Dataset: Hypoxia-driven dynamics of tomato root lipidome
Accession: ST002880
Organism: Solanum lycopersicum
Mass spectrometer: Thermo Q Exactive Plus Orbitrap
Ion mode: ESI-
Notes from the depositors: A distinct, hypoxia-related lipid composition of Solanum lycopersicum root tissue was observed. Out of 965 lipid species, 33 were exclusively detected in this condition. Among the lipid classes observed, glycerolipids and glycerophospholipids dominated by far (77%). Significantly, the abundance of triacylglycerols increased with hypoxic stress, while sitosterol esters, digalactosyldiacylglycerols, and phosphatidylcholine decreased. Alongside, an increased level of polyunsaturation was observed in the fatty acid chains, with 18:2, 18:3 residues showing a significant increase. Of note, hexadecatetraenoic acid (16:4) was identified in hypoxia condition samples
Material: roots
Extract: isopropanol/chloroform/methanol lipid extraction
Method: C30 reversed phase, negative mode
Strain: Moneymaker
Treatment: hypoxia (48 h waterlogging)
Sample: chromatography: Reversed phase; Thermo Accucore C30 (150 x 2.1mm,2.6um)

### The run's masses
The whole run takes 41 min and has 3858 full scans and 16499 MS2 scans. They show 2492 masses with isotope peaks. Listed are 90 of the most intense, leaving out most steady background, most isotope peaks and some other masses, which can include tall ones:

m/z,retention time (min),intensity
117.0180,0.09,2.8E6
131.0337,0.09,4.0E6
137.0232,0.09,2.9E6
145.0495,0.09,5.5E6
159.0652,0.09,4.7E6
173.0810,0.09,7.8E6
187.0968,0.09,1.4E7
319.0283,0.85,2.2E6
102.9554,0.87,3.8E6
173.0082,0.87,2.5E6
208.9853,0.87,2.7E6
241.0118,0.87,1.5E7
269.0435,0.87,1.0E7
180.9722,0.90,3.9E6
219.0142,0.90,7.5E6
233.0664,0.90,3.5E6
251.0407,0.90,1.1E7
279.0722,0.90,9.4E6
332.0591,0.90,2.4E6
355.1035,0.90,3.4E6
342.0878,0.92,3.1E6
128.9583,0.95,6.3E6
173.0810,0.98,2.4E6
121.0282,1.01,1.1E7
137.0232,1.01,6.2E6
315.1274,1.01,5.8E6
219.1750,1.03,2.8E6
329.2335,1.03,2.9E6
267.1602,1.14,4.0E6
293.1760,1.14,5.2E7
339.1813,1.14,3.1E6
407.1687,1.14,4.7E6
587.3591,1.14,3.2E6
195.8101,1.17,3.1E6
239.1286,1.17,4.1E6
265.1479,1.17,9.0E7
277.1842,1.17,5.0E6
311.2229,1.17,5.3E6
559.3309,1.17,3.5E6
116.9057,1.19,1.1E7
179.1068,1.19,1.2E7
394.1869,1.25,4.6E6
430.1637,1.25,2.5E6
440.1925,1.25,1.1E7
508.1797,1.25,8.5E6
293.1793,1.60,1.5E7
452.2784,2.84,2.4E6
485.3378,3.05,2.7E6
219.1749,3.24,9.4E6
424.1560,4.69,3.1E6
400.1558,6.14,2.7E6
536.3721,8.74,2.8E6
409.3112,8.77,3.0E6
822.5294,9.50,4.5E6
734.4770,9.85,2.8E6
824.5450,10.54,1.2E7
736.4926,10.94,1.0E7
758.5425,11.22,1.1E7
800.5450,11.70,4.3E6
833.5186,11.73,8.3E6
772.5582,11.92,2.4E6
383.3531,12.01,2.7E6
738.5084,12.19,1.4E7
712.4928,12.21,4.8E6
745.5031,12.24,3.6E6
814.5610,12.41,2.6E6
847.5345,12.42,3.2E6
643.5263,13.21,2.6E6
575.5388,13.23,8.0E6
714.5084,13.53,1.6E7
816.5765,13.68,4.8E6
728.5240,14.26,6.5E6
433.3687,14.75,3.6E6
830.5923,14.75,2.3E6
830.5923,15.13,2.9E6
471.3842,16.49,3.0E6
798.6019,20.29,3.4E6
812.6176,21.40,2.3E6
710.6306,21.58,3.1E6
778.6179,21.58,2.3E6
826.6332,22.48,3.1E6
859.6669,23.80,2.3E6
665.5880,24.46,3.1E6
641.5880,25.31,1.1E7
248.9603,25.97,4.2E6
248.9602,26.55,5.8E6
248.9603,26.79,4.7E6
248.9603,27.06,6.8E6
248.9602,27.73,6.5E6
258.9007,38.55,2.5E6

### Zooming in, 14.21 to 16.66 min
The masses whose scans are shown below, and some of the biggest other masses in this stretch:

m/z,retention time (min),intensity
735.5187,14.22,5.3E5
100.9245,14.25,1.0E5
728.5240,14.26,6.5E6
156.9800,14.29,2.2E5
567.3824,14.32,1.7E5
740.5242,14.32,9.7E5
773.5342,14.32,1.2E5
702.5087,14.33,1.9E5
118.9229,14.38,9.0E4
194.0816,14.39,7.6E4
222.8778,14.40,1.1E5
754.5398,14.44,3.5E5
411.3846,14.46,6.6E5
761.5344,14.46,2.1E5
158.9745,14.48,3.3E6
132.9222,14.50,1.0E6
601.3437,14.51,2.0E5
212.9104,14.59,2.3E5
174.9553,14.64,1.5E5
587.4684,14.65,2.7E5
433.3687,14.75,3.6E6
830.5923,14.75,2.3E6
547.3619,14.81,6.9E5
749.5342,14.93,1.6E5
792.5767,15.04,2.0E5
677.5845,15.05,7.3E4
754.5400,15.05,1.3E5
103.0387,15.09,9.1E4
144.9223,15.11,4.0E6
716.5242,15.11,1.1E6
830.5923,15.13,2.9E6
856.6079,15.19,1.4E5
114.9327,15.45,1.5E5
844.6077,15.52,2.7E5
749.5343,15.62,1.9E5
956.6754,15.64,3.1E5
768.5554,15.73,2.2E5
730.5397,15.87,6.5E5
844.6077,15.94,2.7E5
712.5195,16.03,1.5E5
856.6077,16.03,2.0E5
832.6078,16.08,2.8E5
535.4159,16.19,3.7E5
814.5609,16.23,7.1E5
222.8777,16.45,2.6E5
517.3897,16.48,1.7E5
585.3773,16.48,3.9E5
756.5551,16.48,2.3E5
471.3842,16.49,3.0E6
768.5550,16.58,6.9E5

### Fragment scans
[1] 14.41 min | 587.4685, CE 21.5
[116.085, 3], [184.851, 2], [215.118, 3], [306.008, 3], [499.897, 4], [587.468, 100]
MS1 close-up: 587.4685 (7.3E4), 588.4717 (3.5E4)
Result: Tentative composition C37H63O5-. A better scan would help confirm this.

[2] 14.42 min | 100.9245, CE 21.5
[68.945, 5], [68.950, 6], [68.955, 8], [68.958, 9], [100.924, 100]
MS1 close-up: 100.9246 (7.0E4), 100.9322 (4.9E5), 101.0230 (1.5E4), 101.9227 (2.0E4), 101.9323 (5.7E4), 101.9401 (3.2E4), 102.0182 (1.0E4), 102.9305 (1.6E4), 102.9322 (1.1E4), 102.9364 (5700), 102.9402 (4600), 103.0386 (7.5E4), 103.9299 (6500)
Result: Likely inorganic or metal-containing ion. The spectrum may be mixed.

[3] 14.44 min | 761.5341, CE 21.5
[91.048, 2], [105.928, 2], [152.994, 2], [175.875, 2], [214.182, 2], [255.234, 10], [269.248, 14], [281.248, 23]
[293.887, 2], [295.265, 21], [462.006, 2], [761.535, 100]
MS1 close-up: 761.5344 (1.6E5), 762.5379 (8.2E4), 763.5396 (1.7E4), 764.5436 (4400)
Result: Ion C41H78O10P-, likely [M-H]- of C41H79O10P; structure open.
Peak formulas, by exact mass:
  255.234 C16H31O2-
  269.248 C17H33O2-
  281.248 C18H33O2-
  295.265 C19H35O2-
  761.535 precursor

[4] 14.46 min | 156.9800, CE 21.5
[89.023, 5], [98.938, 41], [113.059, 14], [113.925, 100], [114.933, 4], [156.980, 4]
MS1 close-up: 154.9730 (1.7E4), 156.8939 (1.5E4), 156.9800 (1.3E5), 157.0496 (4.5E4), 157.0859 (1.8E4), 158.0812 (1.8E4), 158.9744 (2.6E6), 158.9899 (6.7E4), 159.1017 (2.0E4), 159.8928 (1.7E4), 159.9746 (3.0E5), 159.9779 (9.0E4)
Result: Likely inorganic or metal-containing ion.

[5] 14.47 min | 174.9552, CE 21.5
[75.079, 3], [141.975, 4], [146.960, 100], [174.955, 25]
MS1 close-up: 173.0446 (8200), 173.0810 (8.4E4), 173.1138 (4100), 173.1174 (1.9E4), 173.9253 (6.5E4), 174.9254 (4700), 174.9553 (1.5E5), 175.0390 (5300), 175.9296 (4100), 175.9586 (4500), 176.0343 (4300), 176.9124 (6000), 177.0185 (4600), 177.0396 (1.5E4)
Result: Likely inorganic or metal-containing ion. A better scan would help confirm this.

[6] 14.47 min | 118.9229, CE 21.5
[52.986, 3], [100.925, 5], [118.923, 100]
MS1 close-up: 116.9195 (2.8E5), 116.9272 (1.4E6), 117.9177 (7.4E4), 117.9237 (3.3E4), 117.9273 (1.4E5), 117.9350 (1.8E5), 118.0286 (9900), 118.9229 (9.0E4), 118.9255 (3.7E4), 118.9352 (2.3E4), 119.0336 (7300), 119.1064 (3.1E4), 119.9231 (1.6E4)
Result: Likely inorganic or metal-containing ion. A better scan would help confirm this. The spectrum may be mixed.

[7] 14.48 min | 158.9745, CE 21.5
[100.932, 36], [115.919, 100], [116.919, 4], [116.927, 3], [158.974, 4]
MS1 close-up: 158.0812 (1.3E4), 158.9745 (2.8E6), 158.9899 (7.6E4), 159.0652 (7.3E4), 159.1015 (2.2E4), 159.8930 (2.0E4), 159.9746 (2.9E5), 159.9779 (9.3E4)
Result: Likely inorganic or metal-containing ion.

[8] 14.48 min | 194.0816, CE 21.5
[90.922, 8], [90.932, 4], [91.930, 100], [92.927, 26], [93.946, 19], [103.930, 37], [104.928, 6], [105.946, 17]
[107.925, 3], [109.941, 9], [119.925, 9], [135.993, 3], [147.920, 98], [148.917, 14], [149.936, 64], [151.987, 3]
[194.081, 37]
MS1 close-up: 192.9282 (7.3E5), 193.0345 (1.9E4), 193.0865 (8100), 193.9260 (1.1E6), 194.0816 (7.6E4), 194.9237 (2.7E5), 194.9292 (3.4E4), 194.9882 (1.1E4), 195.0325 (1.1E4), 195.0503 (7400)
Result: Likely inorganic or metal-containing ion. The spectrum may be mixed.

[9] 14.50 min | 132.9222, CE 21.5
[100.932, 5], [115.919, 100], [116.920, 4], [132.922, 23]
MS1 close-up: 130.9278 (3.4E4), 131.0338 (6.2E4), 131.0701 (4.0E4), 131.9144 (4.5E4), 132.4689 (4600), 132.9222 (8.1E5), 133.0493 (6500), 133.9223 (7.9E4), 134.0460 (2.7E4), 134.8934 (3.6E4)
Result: Likely inorganic or metal-containing ion. A better scan would help confirm this.

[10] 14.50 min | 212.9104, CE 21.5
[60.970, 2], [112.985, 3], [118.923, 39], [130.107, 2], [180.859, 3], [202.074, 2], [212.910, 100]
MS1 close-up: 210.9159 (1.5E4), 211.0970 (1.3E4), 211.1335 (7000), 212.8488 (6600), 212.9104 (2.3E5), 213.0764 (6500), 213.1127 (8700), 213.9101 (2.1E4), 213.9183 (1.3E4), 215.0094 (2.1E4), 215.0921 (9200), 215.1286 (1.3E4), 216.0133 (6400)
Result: Likely inorganic or metal-containing ion.

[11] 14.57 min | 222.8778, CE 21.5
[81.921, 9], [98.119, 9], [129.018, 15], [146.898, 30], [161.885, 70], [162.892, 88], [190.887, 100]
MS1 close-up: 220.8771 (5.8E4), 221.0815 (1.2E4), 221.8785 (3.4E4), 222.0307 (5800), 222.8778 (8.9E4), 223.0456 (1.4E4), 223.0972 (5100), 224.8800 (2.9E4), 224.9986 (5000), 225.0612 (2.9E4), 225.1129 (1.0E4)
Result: Likely inorganic or metal-containing ion.

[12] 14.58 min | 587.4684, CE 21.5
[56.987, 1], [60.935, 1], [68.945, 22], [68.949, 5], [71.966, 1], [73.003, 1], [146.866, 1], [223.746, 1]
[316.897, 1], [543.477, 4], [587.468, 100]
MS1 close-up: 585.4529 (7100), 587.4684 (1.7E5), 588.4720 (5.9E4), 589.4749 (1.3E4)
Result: Tentative composition C37H63O5-. A better scan would help confirm this.

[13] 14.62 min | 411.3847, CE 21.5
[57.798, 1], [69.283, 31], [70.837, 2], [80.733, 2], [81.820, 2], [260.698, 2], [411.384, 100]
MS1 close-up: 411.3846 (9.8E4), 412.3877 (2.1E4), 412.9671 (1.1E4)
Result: Tentative composition C26H51O3-. A better scan would help confirm this.

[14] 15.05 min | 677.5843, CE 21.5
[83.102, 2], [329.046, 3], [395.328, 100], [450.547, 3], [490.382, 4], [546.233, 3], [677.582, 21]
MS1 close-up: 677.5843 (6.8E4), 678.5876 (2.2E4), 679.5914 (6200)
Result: Tentative composition C41H77N2O5-.
Peak formulas, by exact mass:
  395.328 C23H43N2O3-
  677.582 precursor
Chance of each structure for C41H78N2O5 [M-H]-:
  CCCCCCCCC=CCCCCCCCC(=O)OC(CCCCCCCCC)CCCCCCCC(=O)NC(CCCN)C(=O)O, p=24%
  something else, p=76%

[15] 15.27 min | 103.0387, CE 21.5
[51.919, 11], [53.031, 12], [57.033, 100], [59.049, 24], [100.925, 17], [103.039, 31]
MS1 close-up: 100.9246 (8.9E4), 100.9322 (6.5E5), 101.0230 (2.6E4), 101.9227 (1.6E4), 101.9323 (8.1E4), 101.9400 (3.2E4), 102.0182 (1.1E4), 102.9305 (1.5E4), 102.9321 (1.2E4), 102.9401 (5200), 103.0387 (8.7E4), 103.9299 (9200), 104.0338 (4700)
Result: Mass differences fit CO2 to 59.049, CH2O2 to 57.033.

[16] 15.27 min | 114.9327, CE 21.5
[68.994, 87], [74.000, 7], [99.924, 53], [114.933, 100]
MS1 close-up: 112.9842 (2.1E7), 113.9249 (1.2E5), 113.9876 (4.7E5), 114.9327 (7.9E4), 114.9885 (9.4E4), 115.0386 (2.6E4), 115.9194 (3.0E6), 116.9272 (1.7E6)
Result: Likely inorganic or metal-containing ion. A better scan would help confirm this. The spectrum may be mixed.

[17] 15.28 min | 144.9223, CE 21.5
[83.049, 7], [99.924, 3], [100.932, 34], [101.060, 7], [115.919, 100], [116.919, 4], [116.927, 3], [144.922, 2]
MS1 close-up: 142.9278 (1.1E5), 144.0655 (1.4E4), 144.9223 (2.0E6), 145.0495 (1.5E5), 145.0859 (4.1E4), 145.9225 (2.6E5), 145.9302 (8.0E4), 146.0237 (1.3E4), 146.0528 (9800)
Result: Likely inorganic or metal-containing ion.

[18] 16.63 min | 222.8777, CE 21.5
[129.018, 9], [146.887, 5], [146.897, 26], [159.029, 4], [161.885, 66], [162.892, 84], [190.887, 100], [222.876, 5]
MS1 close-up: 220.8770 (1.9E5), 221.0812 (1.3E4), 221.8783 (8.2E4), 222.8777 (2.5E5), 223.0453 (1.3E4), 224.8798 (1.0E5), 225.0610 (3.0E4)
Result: Likely inorganic or metal-containing ion.

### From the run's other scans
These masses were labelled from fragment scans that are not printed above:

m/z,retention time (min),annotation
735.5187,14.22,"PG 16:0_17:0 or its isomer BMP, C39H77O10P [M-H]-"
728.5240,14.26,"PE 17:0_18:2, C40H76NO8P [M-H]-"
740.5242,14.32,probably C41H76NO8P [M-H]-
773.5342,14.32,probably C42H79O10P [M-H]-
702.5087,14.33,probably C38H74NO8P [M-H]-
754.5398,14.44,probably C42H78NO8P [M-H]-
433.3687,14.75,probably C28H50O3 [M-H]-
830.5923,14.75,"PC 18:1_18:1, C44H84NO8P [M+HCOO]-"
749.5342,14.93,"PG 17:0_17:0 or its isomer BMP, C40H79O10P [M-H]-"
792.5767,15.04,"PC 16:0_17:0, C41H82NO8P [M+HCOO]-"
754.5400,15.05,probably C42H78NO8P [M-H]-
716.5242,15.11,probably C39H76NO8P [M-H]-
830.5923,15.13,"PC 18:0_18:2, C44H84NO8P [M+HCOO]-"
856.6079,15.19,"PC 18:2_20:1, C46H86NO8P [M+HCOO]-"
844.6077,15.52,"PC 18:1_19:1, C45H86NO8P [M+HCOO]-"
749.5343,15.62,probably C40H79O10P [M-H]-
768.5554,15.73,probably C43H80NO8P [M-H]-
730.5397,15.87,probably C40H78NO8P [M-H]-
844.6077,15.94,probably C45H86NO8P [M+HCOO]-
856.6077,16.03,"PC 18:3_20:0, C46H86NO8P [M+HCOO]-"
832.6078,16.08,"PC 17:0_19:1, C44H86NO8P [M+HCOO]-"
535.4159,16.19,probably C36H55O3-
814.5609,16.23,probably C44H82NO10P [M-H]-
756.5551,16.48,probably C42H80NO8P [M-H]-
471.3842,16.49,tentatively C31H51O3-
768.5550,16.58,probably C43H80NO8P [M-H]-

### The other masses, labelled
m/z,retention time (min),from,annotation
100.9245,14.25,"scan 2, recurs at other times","probably an inorganic or metal-containing ion (perhaps background, or a peak's tail)"
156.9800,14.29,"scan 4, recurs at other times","probably an inorganic or metal-containing ion (perhaps background, or a peak's tail)"
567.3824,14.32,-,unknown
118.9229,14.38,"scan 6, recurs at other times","probably an inorganic or metal-containing ion (perhaps background, or a peak's tail)"
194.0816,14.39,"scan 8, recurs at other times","probably an inorganic or metal-containing ion (perhaps background, or a peak's tail)"
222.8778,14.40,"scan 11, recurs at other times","probably an inorganic or metal-containing ion (perhaps background, or a peak's tail)"
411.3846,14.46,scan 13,tentatively C26H51O3-
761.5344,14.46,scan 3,probably C41H79O10P [M-H]-
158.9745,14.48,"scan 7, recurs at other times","probably an inorganic or metal-containing ion (perhaps background, or a peak's tail)"
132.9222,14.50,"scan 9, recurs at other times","probably an inorganic or metal-containing ion (perhaps background, or a peak's tail)"
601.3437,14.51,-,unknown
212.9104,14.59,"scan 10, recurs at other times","probably an inorganic or metal-containing ion (perhaps background, or a peak's tail)"
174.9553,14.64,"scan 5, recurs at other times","probably an inorganic or metal-containing ion (perhaps background, or a peak's tail)"
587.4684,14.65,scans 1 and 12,tentatively C37H63O5-
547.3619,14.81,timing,probably [M+CF3COO]- of the molecule that gives 433.3687 (C28H50O3)
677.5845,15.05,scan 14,tentatively C41H77N2O5-
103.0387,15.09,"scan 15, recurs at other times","unknown (perhaps background, or a peak's tail)"
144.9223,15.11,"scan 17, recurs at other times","probably an inorganic or metal-containing ion (perhaps background, or a peak's tail)"
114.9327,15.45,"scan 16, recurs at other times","probably an inorganic or metal-containing ion (perhaps background, or a peak's tail)"
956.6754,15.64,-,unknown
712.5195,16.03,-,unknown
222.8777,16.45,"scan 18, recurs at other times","probably an inorganic or metal-containing ion (perhaps background, or a peak's tail)"
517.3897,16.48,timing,probably [M+HCOO]- of the molecule that gives 471.3842 (tentatively C31H52O3)
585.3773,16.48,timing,probably [M+CF3COO]- of the molecule that gives 471.3842 (tentatively C31H52O3)

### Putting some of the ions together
- At 14.75 min, 2 masses probably come from one molecule, C28H50O3: 433.3687 [M-H]- and 547.3619 [M+CF3COO]-.
- At 16.49 min, 3 masses probably come from one molecule, C31H52O3: 471.3842 [M-H]-, 517.3897 [M+HCOO]- and 585.3773 [M+CF3COO]-.